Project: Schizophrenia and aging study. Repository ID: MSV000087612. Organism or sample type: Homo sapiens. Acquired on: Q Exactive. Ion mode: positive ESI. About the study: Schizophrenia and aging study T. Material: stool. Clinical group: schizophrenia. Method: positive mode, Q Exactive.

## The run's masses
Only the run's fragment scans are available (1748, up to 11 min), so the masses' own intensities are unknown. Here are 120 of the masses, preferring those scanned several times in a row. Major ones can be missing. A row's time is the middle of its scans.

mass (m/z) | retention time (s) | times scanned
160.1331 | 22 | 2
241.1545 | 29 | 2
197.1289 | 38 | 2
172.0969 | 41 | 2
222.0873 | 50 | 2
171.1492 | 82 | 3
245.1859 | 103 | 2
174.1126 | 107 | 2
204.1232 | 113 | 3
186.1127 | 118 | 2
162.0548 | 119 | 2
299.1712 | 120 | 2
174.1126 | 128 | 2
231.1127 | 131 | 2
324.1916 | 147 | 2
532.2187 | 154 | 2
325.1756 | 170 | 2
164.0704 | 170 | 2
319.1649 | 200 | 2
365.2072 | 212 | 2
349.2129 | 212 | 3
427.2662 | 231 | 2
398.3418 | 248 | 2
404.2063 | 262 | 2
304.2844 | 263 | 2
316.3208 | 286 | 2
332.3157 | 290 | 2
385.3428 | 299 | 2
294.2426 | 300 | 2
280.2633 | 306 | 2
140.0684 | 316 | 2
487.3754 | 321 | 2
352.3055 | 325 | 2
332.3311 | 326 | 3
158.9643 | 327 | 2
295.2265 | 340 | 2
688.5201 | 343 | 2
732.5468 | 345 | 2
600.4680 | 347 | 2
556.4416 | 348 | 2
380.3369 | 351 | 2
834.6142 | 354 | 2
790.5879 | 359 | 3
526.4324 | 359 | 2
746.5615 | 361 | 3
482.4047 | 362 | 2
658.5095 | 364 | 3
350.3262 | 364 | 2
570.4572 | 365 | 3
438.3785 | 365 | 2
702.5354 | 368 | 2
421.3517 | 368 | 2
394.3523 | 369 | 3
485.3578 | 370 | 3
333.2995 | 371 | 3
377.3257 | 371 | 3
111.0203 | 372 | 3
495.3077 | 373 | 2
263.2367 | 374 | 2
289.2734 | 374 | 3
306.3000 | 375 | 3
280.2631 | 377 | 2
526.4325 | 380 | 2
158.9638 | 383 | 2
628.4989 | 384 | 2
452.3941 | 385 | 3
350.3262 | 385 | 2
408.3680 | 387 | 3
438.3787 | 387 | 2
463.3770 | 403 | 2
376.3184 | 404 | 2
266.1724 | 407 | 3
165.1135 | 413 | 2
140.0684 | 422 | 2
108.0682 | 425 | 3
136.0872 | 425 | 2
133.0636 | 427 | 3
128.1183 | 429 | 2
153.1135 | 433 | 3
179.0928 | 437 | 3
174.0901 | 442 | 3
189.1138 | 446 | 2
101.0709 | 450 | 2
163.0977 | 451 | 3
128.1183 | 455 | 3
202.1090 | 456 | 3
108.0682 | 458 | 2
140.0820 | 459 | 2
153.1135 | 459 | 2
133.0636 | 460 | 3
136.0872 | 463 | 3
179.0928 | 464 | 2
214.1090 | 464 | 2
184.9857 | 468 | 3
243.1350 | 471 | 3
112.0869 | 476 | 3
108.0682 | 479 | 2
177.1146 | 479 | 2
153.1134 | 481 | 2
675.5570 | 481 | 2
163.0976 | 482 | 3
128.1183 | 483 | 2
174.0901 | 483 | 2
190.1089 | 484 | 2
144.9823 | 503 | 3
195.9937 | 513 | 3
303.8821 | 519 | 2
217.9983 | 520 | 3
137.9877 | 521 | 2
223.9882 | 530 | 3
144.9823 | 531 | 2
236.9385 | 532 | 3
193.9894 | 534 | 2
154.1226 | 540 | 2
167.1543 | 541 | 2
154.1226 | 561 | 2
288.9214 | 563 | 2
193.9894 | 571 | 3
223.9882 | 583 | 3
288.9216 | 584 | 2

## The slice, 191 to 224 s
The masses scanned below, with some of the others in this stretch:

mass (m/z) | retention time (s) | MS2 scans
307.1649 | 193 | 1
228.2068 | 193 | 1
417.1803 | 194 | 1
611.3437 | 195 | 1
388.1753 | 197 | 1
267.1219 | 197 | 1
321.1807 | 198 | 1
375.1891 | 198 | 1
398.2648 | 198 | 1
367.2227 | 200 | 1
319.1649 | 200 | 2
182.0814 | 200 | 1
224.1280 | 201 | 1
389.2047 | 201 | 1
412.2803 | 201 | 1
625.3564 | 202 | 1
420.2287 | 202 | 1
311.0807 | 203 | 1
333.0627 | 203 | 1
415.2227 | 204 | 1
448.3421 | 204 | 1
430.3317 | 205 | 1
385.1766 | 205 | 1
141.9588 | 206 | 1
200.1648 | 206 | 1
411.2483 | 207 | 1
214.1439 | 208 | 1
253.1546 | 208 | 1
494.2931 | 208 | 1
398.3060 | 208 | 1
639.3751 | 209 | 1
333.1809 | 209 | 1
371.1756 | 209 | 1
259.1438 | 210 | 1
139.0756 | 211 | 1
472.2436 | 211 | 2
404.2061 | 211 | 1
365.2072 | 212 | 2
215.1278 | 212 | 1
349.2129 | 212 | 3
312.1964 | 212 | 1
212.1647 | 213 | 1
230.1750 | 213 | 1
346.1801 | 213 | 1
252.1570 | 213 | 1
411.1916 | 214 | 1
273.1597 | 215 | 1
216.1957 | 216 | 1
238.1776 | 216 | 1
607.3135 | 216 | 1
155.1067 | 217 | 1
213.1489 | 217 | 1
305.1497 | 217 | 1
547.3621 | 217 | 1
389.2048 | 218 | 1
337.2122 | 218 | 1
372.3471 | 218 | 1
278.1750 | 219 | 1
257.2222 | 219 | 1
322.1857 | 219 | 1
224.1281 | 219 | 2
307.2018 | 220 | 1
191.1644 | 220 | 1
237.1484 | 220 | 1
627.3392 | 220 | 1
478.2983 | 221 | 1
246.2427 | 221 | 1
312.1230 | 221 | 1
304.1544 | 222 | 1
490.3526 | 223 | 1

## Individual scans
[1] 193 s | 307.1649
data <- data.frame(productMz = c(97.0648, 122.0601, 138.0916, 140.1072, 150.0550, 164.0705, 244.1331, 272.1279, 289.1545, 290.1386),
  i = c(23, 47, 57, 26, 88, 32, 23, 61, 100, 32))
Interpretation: Ion formula C16H23N2O4+; adduct and structure open. Estimated probability 0.98.
Fragment ions: 290.1386 C16H20NO4+; 289.1545 C16H21N2O3+; 272.1279 C16H18NO3+; 244.1331 C15H18NO2+; 164.0705 C9H10NO2+; 150.0550 C8H8NO2+; 140.1072 C8H14NO+; 138.0916 C8H12NO+; 122.0601 C7H8NO+; 97.0648 C6H9O+

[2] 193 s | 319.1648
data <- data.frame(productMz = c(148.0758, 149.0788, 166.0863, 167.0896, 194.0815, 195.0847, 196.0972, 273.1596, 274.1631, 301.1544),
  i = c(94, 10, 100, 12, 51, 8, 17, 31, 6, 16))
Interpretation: Ion C17H23N2O4+, likely [M+H]+ of C17H22N2O4; structure open. Estimated probability 0.95.
Fragment ions: 301.1544 C17H21N2O3+; 273.1596 C16H21N2O2+; 196.0972 C10H14NO3+; 194.0815 C10H12NO3+; 166.0863 C9H12NO2+; 148.0758 C9H10NO+

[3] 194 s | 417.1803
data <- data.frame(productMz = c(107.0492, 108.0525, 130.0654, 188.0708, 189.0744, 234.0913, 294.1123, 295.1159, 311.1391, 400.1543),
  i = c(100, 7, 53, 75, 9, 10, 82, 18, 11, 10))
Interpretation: Ion C25H25N2O4+, likely [M+H]+ of C25H24N2O4; structure open. Estimated probability 0.99.
Fragment ions: 400.1543 C25H22NO4+; 311.1391 C18H19N2O3+; 294.1123 C18H16NO3+; 234.0913 C16H12NO+; 188.0708 C11H10NO2+; 130.0654 C9H8N+; 107.0492 C7H7O+

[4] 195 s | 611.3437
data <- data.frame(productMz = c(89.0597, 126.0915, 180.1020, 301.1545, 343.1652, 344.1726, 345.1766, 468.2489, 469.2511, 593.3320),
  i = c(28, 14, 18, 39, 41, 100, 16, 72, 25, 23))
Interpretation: Ion C33H47N4O7+, likely [M+H]+ of C33H46N4O7; structure open. Estimated probability 0.95. Likely class: Tetrapyrroles and derivatives.
Fragment ions: 593.3320 C33H45N4O6+; 468.2489 C26H34N3O5+; 344.1726 C19H24N2O4+•; 343.1652 C19H23N2O4+; 301.1545 C17H21N2O3+; 180.1020 C10H14NO2+; 126.0915 C7H12NO+

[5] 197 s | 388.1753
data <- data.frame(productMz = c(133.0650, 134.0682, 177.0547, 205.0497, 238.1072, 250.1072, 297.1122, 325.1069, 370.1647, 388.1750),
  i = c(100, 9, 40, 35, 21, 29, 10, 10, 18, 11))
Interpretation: Best ion formula, uncertain: C21H26NO6+. Estimated probability 0.79.
Fragment ions: 388.1750 C21H26NO6+ precursor; 370.1647 C21H24NO5+; 325.1069 C19H17O5+; 297.1122 C18H17O4+; 250.1072 C13H16NO4+; 238.1072 C12H16NO4+; 205.0497 C11H9O4+; 177.0547 C10H9O3+; 133.0650 C9H9O+

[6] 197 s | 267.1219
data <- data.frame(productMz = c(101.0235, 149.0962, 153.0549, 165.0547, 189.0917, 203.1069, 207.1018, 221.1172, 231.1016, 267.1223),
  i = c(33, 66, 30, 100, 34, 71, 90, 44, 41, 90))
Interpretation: Best ion formula, uncertain: C14H19O5+. Estimated probability 0.79.
Fragment ions: 267.1223 C14H19O5+ precursor; 231.1016 C14H15O3+; 221.1172 C13H17O3+; 207.1018 C12H15O3+; 203.1069 C13H15O2+; 189.0917 C12H13O2+; 165.0547 C9H9O3+; 153.0549 C8H9O3+; 149.0962 C10H13O+; 101.0235 C4H5O3+

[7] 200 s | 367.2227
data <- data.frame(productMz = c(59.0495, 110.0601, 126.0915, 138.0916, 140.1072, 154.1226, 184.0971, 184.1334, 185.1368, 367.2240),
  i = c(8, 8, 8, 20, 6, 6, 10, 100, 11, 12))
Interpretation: Best formula C19H30N2O5 as [M+H]+; not identified further.
Fragment ions: 367.2240 C19H31N2O5+ precursor; 184.1334 C10H18NO2+; 184.0971 C9H14NO3+; 154.1226 C9H16NO+; 140.1072 C8H14NO+; 138.0916 C8H12NO+; 126.0915 C7H12NO+; 110.0601 C6H8NO+; 59.0495 C3H7O+

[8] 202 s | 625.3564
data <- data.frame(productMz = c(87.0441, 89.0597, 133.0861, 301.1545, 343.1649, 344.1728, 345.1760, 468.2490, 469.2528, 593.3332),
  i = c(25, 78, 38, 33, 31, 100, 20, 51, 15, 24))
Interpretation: Ion C34H49N4O7+, likely [M+H]+ of C34H48N4O7; structure open. This scan alone may not settle the call. Estimated probability 0.82.
Fragment ions: 593.3332 C33H45N4O6+; 468.2490 C26H34N3O5+; 344.1728 C19H24N2O4+•; 343.1649 C19H23N2O4+; 301.1545 C17H21N2O3+; 87.0441 C4H7O2+

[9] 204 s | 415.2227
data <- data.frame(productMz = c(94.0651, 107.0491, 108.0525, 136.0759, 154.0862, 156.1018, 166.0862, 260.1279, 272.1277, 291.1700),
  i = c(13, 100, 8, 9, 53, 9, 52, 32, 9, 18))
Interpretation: Ion C23H31N2O5+, likely [M+H]+ of C23H30N2O5; structure open. Estimated probability 0.81.
Fragment ions: 291.1700 C16H23N2O3+; 272.1277 C16H18NO3+; 260.1279 C15H18NO3+; 166.0862 C9H12NO2+; 156.1018 C8H14NO2+; 154.0862 C8H12NO2+; 136.0759 C8H10NO+; 107.0491 C7H7O+; 94.0651 C6H8N+

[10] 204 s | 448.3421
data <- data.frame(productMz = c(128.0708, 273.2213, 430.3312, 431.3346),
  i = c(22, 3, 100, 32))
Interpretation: Ion formula C27H46NO4+; adduct and structure open. Estimated probability 1.00. Likely class: Steroids and steroid derivatives.
Fragment ions: 430.3312 C27H44NO3+; 128.0708 C6H10NO2+

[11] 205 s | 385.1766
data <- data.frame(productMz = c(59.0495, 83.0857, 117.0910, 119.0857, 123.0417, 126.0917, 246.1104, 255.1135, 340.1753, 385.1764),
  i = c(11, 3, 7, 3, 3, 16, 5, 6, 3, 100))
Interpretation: Tentatively Quetiapine, OCCOCCN1CCN(C2=Nc3ccccc3Sc3ccccc32)CC1 or a related isomer (C21H25N3O2S, [M+H]+). What was isolated is the M+1 isotope of that ion. Estimated probability 0.51.

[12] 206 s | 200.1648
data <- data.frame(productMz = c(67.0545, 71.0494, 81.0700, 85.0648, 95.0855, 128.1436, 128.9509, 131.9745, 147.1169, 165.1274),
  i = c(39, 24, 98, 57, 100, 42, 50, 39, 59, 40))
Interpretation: Ion formula C11H22NO2+; adduct and structure open. Estimated probability 0.96.
Fragment ions: 165.1274 C11H17O+; 147.1169 C11H15+; 95.0855 C7H11+; 85.0648 C5H9O+; 81.0700 C6H9+; 71.0494 C4H7O+; 67.0545 C5H7+

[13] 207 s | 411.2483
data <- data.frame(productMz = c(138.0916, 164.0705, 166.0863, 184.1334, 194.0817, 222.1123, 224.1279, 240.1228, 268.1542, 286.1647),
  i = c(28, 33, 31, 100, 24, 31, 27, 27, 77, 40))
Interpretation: Best ion formula, uncertain: C21H35N2O6+. Estimated probability 0.59.
Fragment ions: 286.1647 C14H24NO5+; 268.1542 C14H22NO4+; 240.1228 C12H18NO4+; 224.1279 C12H18NO3+; 222.1123 C12H16NO3+; 194.0817 C10H12NO3+; 184.1334 C10H18NO2+; 166.0863 C9H12NO2+; 164.0705 C9H10NO2+; 138.0916 C8H12NO+

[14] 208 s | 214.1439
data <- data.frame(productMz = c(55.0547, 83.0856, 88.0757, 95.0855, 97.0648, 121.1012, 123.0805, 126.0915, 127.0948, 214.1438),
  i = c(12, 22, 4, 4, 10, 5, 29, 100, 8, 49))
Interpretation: Ion formula C11H20NO3+; adduct and structure open. Estimated probability 0.99.
Fragment ions: 214.1438 C11H20NO3+ precursor; 126.0915 C7H12NO+; 123.0805 C8H11O+; 121.1012 C9H13+; 97.0648 C6H9O+; 95.0855 C7H11+; 83.0856 C6H11+; 55.0547 C4H7+

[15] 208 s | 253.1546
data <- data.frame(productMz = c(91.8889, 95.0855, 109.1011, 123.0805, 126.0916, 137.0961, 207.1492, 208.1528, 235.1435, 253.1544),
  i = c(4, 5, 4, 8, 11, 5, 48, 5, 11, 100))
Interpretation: Ion C13H21N2O3+, likely [M+H]+ of C13H20N2O3; structure open. Estimated probability 0.84.
Fragment ions: 253.1544 C13H21N2O3+ precursor; 235.1435 C13H19N2O2+; 207.1492 C12H19N2O+; 137.0961 C9H13O+; 126.0916 C7H12NO+; 123.0805 C8H11O+; 109.1011 C8H13+; 95.0855 C7H11+

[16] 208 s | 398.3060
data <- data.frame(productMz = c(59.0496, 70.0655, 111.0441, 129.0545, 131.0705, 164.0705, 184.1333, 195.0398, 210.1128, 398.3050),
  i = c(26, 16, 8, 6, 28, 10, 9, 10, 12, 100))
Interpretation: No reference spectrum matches. No confident formula. Small ions: 131.0705 C6H11O3+, 129.0545 C6H9O3+, 111.0441 C6H7O2+, 70.0655 C4H8N+, 59.0496 C3H7O+. Possible markers: 70.0655 (proline immonium).

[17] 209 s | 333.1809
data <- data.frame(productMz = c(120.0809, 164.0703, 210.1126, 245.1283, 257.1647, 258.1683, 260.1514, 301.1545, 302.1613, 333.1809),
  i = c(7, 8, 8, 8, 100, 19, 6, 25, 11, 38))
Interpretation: Ion C18H25N2O4+, likely [M+H]+ of C18H24N2O4; structure open. Estimated probability 0.96.
Fragment ions: 333.1809 C18H25N2O4+ precursor; 301.1545 C17H21N2O3+; 257.1647 C16H21N2O+; 245.1283 C14H17N2O2+; 210.1126 C11H16NO3+; 164.0703 C9H10NO2+; 120.0809 C8H10N+

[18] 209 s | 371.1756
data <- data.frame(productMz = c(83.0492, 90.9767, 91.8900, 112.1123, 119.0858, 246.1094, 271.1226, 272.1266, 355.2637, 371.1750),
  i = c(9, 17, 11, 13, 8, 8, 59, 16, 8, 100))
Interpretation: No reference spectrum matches. Tentative formulas, best first: C24H23N2O2+ 0.15. Small ions: 119.0858 C9H11+, 112.1123 C7H14N+, 83.0492 C5H7O+.

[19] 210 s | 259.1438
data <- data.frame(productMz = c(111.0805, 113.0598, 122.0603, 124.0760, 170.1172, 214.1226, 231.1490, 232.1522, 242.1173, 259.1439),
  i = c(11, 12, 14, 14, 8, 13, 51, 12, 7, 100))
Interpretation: Ion C15H19N2O2+, likely [M+H]+ of C15H18N2O2; structure open. Estimated probability 0.75.
Fragment ions: 259.1439 C15H19N2O2+ precursor; 242.1173 C15H16NO2+; 231.1490 C14H19N2O+; 214.1226 C14H16NO+; 170.1172 C9H16NO2+; 124.0760 C7H10NO+; 122.0603 C7H8NO+; 113.0598 C6H9O2+; 111.0805 C7H11O+

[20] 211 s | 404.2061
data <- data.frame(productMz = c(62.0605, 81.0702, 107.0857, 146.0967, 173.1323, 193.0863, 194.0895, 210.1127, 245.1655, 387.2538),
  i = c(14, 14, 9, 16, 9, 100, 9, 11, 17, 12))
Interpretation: Ion C22H30NO6+, likely [M+H]+ of C22H29NO6; structure open. Estimated probability 0.77.
Fragment ions: 210.1127 C11H16NO3+; 193.0863 C11H13O3+; 173.1323 C13H17+; 146.0967 C10H12N+; 107.0857 C8H11+; 81.0702 C6H9+; 62.0605 C2H8NO+

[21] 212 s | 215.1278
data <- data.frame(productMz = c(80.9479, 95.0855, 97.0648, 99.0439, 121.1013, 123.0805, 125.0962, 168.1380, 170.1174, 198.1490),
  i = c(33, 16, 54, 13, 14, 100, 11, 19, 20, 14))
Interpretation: Ion C11H19O4+, likely [M+H]+ of C11H18O4; structure open. Estimated probability 0.94.
Fragment ions: 125.0962 C8H13O+; 123.0805 C8H11O+; 121.1013 C9H13+; 99.0439 C5H7O2+; 97.0648 C6H9O+; 95.0855 C7H11+

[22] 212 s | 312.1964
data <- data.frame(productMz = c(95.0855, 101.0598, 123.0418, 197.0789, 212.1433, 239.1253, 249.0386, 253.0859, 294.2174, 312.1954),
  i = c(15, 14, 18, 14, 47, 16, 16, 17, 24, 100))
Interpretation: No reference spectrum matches. No confident formula. Small ions: 101.0598 C5H9O2+, 95.0855 C7H11+.

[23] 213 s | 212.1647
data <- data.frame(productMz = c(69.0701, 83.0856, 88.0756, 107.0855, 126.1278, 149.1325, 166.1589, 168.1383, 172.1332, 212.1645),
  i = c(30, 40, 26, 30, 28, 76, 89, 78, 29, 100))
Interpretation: Ion formula C12H22NO2+; adduct and structure open. Estimated probability 1.00.
Fragment ions: 212.1645 C12H22NO2+ precursor; 172.1332 C9H18NO2+; 168.1383 C10H18NO+; 166.1589 C11H20N+; 149.1325 C11H17+; 126.1278 C8H16N+; 107.0855 C8H11+; 88.0756 C4H10NO+; 83.0856 C6H11+; 69.0701 C5H9+

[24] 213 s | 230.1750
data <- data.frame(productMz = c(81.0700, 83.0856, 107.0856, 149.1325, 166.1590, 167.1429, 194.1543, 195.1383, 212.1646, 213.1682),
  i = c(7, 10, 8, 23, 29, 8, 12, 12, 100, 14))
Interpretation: Ion C12H24NO3+, likely [M+H]+ of C12H23NO3; structure open. Estimated probability 0.97. Likely class: Fatty Acyls.
Fragment ions: 212.1646 C12H22NO2+; 195.1383 C12H19O2+; 194.1543 C12H20NO+; 167.1429 C11H19O+; 166.1590 C11H20N+; 149.1325 C11H17+; 107.0856 C8H11+; 83.0856 C6H11+; 81.0700 C6H9+
Candidates for C12H23NO3 [M+H]+, with the chance of each: 12-amino-12-oxododecanoic acid, NC(=O)CCCCCCCCCCC(=O)O (in silico), p=21%; something else, p=79%

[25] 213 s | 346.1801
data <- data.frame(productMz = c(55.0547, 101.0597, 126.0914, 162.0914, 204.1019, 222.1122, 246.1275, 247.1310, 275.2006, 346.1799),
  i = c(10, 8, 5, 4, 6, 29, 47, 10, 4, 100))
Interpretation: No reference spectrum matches. No confident formula. Small ions: 126.0914 C7H12NO+, 101.0597 C5H9O2+, 55.0547 C4H7+.

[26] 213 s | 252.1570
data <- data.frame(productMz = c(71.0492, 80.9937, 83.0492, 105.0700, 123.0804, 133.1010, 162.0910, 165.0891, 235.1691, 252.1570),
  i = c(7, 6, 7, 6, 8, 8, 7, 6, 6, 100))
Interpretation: Comes out with scan 24, and together they fit one molecule, C12H23NO3, as [M+H]+ there and [M+Na]+ here. That would make the ion C12H23NNaO3+.
Fragment ions: 252.1570 C12H23NNaO3+ precursor; 165.0891 C8H14NaO2+; 133.1010 C10H13+; 123.0804 C8H11O+; 105.0700 C8H9+; 83.0492 C5H7O+; 71.0492 C4H7O+

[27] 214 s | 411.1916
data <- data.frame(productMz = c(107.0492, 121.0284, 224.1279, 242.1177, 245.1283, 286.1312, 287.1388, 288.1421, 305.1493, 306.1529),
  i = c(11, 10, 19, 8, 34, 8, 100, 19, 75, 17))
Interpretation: Best ion formula, uncertain: C23H27N2O5+. This scan alone may not settle the call. Estimated probability 0.65.
Fragment ions: 305.1493 C16H21N2O4+; 287.1388 C16H19N2O3+; 245.1283 C14H17N2O2+; 242.1177 C15H16NO2+; 224.1279 C12H18NO3+; 121.0284 C7H5O2+; 107.0492 C7H7O+

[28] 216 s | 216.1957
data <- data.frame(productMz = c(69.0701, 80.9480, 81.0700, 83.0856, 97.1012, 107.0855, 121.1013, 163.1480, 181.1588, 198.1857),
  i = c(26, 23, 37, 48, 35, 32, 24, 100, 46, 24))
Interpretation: Ion formula C12H26NO2+; adduct and structure open. Estimated probability 1.00. Likely class: Fatty Acyls.
Fragment ions: 198.1857 C12H24NO+; 181.1588 C12H21O+; 163.1480 C12H19+; 121.1013 C9H13+; 107.0855 C8H11+; 97.1012 C7H13+; 83.0856 C6H11+; 81.0700 C6H9+; 69.0701 C5H9+

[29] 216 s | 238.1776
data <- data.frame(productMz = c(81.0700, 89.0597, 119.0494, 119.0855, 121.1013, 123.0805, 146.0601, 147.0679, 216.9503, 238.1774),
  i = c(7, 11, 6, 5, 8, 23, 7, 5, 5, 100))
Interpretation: Ion formula C12H25NNaO2+; adduct and structure open. Another ion of the same compound would help confirm this. Estimated probability 0.98.
Fragment ions: 238.1774 C12H25NNaO2+ precursor; 123.0805 C8H11O+; 121.1013 C9H13+; 119.0855 C9H11+; 81.0700 C6H9+

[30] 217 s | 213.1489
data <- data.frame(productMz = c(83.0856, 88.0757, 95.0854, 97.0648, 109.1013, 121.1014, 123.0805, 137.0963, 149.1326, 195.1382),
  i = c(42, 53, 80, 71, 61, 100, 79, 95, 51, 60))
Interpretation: Ion C12H21O3+, likely [M+H]+ of C12H20O3; structure open. Estimated probability 0.95.
Fragment ions: 195.1382 C12H19O2+; 149.1326 C11H17+; 137.0963 C9H13O+; 123.0805 C8H11O+; 121.1014 C9H13+; 109.1013 C8H13+; 97.0648 C6H9O+; 95.0854 C7H11+; 83.0856 C6H11+

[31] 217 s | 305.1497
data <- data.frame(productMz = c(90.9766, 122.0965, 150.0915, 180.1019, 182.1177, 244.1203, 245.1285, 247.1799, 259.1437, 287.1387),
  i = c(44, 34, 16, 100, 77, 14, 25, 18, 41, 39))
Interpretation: Ion C16H21N2O4+, likely [M+H]+ of C16H20N2O4; structure open. Estimated probability 0.83.
Fragment ions: 287.1387 C16H19N2O3+; 259.1437 C15H19N2O2+; 245.1285 C14H17N2O2+; 244.1203 C14H16N2O2+•; 182.1177 C10H16NO2+; 180.1019 C10H14NO2+; 150.0915 C9H12NO+; 122.0965 C8H12N+

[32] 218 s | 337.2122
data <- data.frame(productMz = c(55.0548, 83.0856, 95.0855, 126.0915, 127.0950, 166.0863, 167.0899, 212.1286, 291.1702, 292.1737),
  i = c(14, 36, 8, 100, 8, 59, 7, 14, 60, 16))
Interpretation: Best ion formula, uncertain: C18H29N2O4+. Estimated probability 0.57.
Fragment ions: 291.1702 C16H23N2O3+; 212.1286 C11H18NO3+; 166.0863 C9H12NO2+; 126.0915 C7H12NO+; 95.0855 C7H11+; 83.0856 C6H11+; 55.0548 C4H7+

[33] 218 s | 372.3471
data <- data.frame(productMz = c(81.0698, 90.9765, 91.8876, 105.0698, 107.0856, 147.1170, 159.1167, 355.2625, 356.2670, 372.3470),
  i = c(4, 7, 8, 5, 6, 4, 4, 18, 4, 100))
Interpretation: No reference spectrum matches. No confident formula. Small ions: 159.1167 C12H15+, 147.1170 C11H15+, 107.0856 C8H11+, 105.0698 C8H9+, 81.0698 C6H9+.

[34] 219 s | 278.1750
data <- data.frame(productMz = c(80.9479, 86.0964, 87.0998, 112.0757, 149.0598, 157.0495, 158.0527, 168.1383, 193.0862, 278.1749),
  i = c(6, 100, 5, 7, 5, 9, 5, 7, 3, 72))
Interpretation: Ion formula C16H24NO3+; adduct and structure open. Estimated probability 1.00. Likely class: Piperidines.
Fragment ions: 278.1749 C16H24NO3+ precursor; 168.1383 C10H18NO+; 149.0598 C9H9O2+; 112.0757 C6H10NO+; 86.0964 C5H12N+

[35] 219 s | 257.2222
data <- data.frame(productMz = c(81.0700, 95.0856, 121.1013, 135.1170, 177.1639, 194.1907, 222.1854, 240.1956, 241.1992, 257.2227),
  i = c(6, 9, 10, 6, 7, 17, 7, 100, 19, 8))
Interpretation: Ion C14H29N2O2+, likely [M+H]+ of C14H28N2O2; structure open. Estimated probability 0.77. Likely class: Fatty Acyls.
Fragment ions: 257.2227 C14H29N2O2+ precursor; 240.1956 C14H26NO2+; 222.1854 C14H24NO+; 194.1907 C13H24N+; 177.1639 C13H21+; 135.1170 C10H15+; 121.1013 C9H13+; 95.0856 C7H11+; 81.0700 C6H9+
Candidates, with the chance of each: tetradecanediamide, NC(=O)CCCCCCCCCCCCC(N)=O as [M+H]+, p=44%; 13-cyanotridecanoic acid, N#CCCCCCCCCCCCCC(=O)O as [M+NH4]+, p=7%; something else, p=49%

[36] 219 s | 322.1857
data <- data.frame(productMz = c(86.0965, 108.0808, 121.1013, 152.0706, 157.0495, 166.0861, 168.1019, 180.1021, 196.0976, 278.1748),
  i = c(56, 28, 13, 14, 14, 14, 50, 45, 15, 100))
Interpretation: Best ion formula, uncertain: C14H28NO7+. This scan alone may not settle the call. Estimated probability 0.84.
Fragment ions: 168.1019 C9H14NO2+; 166.0861 C9H12NO2+; 157.0495 C7H9O4+; 152.0706 C8H10NO2+; 121.1013 C9H13+

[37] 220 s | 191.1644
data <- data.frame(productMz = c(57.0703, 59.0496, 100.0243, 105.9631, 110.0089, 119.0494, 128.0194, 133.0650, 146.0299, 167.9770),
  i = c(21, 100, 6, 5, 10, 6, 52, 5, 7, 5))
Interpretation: Ion C10H23O3+, likely [M+H]+ of C10H22O3; structure open. Estimated probability 0.91. Likely class: Organooxygen compounds.
Fragment ions: 59.0496 C3H7O+; 57.0703 C4H9+
Candidates for C10H22O3 [M+H]+, with the chance of each: 1-(1-butoxypropan-2-yloxy)propan-2-ol, CCCCOCC(C)OCC(C)O, p=27%; 2-(2-butoxypropoxy)propan-1-ol, CCCCOC(C)COC(C)CO, p=5%; 3-(3-butoxypropoxy)propan-1-ol, CCCCOCCCOCCCO (in silico), p=3%; 1-(2-butoxypropoxy)propan-2-ol, CCCCOC(C)COCC(C)O, p=3%; something else, p=62%

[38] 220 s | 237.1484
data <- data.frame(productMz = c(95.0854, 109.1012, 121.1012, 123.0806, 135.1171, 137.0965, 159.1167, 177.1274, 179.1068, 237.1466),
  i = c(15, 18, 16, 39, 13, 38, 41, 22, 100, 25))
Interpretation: Level 4: C14H21O3+.
Fragment ions: 237.1466 C14H21O3+ precursor; 179.1068 C11H15O2+; 177.1274 C12H17O+; 159.1167 C12H15+; 137.0965 C9H13O+; 135.1171 C10H15+; 123.0806 C8H11O+; 121.1012 C9H13+; 109.1012 C8H13+; 95.0854 C7H11+

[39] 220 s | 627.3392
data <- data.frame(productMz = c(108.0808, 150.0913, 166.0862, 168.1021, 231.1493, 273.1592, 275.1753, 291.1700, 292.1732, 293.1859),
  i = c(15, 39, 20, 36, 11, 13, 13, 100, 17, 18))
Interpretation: Ion C33H47N4O8+, likely [M+H]+ of C33H46N4O8; structure open. Estimated probability 0.91. Likely class: Tetrapyrroles and derivatives.
Fragment ions: 293.1859 C16H25N2O3+; 291.1700 C16H23N2O3+; 275.1753 C16H23N2O2+; 273.1592 C16H21N2O2+; 231.1493 C14H19N2O+; 168.1021 C9H14NO2+; 166.0862 C9H12NO2+; 150.0913 C9H12NO+; 108.0808 C7H10N+

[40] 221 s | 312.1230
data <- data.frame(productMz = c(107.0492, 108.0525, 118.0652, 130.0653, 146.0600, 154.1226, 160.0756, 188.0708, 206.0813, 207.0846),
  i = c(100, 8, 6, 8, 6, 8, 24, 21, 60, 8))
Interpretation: Ion C18H18NO4+, likely [M+H]+ of C18H17NO4; structure open. Estimated probability 0.94. Likely class: Indoles and derivatives.
Fragment ions: 206.0813 C11H12NO3+; 188.0708 C11H10NO2+; 160.0756 C10H10NO+; 146.0600 C9H8NO+; 130.0653 C9H8N+; 118.0652 C8H8N+; 107.0492 C7H7O+

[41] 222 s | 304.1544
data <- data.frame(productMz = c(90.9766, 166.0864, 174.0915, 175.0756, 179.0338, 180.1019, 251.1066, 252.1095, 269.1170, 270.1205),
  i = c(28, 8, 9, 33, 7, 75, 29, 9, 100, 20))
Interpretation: Ion formula C17H22NO4+; adduct and structure open. Estimated probability 0.96.
Fragment ions: 269.1170 C17H17O3+; 251.1066 C17H15O2+; 180.1019 C10H14NO2+; 179.0338 C9H7O4+; 175.0756 C11H11O2+; 174.0915 C11H12NO+; 166.0864 C9H12NO2+

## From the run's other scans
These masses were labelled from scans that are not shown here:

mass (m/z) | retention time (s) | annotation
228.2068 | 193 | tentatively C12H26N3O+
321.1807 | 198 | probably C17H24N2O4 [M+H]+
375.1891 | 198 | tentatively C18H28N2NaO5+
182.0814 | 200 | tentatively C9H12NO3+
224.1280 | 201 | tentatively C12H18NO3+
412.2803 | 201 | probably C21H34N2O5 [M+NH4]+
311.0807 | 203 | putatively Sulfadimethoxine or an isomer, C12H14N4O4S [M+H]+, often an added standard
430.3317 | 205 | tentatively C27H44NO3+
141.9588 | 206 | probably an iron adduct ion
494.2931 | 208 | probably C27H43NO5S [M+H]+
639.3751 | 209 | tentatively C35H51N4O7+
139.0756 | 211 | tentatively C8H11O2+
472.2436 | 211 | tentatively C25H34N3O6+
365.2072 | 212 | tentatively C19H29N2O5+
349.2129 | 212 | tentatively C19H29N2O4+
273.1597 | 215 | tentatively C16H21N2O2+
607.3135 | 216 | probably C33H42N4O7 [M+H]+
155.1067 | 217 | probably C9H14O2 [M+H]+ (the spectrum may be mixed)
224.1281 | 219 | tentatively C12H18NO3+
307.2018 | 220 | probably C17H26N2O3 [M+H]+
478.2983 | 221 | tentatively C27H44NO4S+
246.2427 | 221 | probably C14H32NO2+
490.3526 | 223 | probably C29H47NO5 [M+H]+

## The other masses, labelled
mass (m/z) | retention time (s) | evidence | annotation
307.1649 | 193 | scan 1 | C16H23N2O4+
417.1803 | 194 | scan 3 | probably C25H24N2O4 [M+H]+
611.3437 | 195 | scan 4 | probably C33H46N4O7 [M+H]+
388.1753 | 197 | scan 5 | tentatively C21H26NO6+
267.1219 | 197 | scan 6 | tentatively C14H19O5+
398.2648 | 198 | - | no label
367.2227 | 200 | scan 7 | probably C19H30N2O5 [M+H]+
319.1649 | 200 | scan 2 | probably C17H22N2O4 [M+H]+
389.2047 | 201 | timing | probably [M+Na]+ of the molecule that gives 367.2227 (C19H30N2O5)
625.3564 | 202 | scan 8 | probably C34H48N4O7 [M+H]+
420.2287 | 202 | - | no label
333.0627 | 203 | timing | probably [M+Na]+ of the molecule that gives 311.0807 (putatively Sulfadimethoxine or an isomer), often an added standard
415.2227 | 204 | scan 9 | probably C23H30N2O5 [M+H]+
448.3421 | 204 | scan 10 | C27H46NO4+
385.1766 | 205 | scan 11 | perhaps an isotope peak of C21H26N3O2S+
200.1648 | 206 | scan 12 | C11H22NO2+
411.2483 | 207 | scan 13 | tentatively C21H35N2O6+
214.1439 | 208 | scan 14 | C11H20NO3+
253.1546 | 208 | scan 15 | probably C13H20N2O3 [M+H]+
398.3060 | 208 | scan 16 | no label
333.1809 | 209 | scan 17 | probably C18H24N2O4 [M+H]+
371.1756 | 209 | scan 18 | no label
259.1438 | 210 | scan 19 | probably C15H18N2O2 [M+H]+
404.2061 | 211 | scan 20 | probably C22H29NO6 [M+H]+
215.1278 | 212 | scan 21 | probably C11H18O4 [M+H]+
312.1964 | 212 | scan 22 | no label
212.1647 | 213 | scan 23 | C12H22NO2+
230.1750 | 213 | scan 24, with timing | probably [M+NH4]+ of the molecule that gives 213.1489 (C12H20O3)
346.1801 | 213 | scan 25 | no label
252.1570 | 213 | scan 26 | probably C12H23NO3 [M+Na]+
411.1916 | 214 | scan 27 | tentatively C23H27N2O5+
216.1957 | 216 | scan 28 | C12H26NO2+
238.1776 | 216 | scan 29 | probably C12H25NNaO2+
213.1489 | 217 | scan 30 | probably C12H20O3 [M+H]+
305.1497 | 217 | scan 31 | probably C16H20N2O4 [M+H]+
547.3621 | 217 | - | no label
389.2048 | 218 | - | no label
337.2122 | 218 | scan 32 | tentatively C18H29N2O4+
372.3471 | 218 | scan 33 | no label
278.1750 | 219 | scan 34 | C16H24NO3+
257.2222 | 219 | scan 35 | probably C14H28N2O2 [M+H]+
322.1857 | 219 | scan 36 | tentatively C14H28NO7+
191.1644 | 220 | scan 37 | probably C10H22O3 [M+H]+
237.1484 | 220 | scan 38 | C14H21O3+
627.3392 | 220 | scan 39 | probably C33H46N4O8 [M+H]+
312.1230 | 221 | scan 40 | probably C18H17NO4 [M+H]+
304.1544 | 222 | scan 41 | C17H22NO4+

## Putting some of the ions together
- At 200 s, 2 masses probably come from one molecule, C19H30N2O5: 367.2227 [M+H]+ and 389.2047 [M+Na]+.
- At 203 s, 2 masses probably come from one molecule, putatively Sulfadimethoxine or an isomer (C12H14N4O4S), often an added standard: 311.0807 [M+H]+ and 333.0627 [M+Na]+.
- At 217 s, 2 masses probably come from one molecule, C12H20O3: 213.1489 [M+H]+ and 230.1750 [M+NH4]+.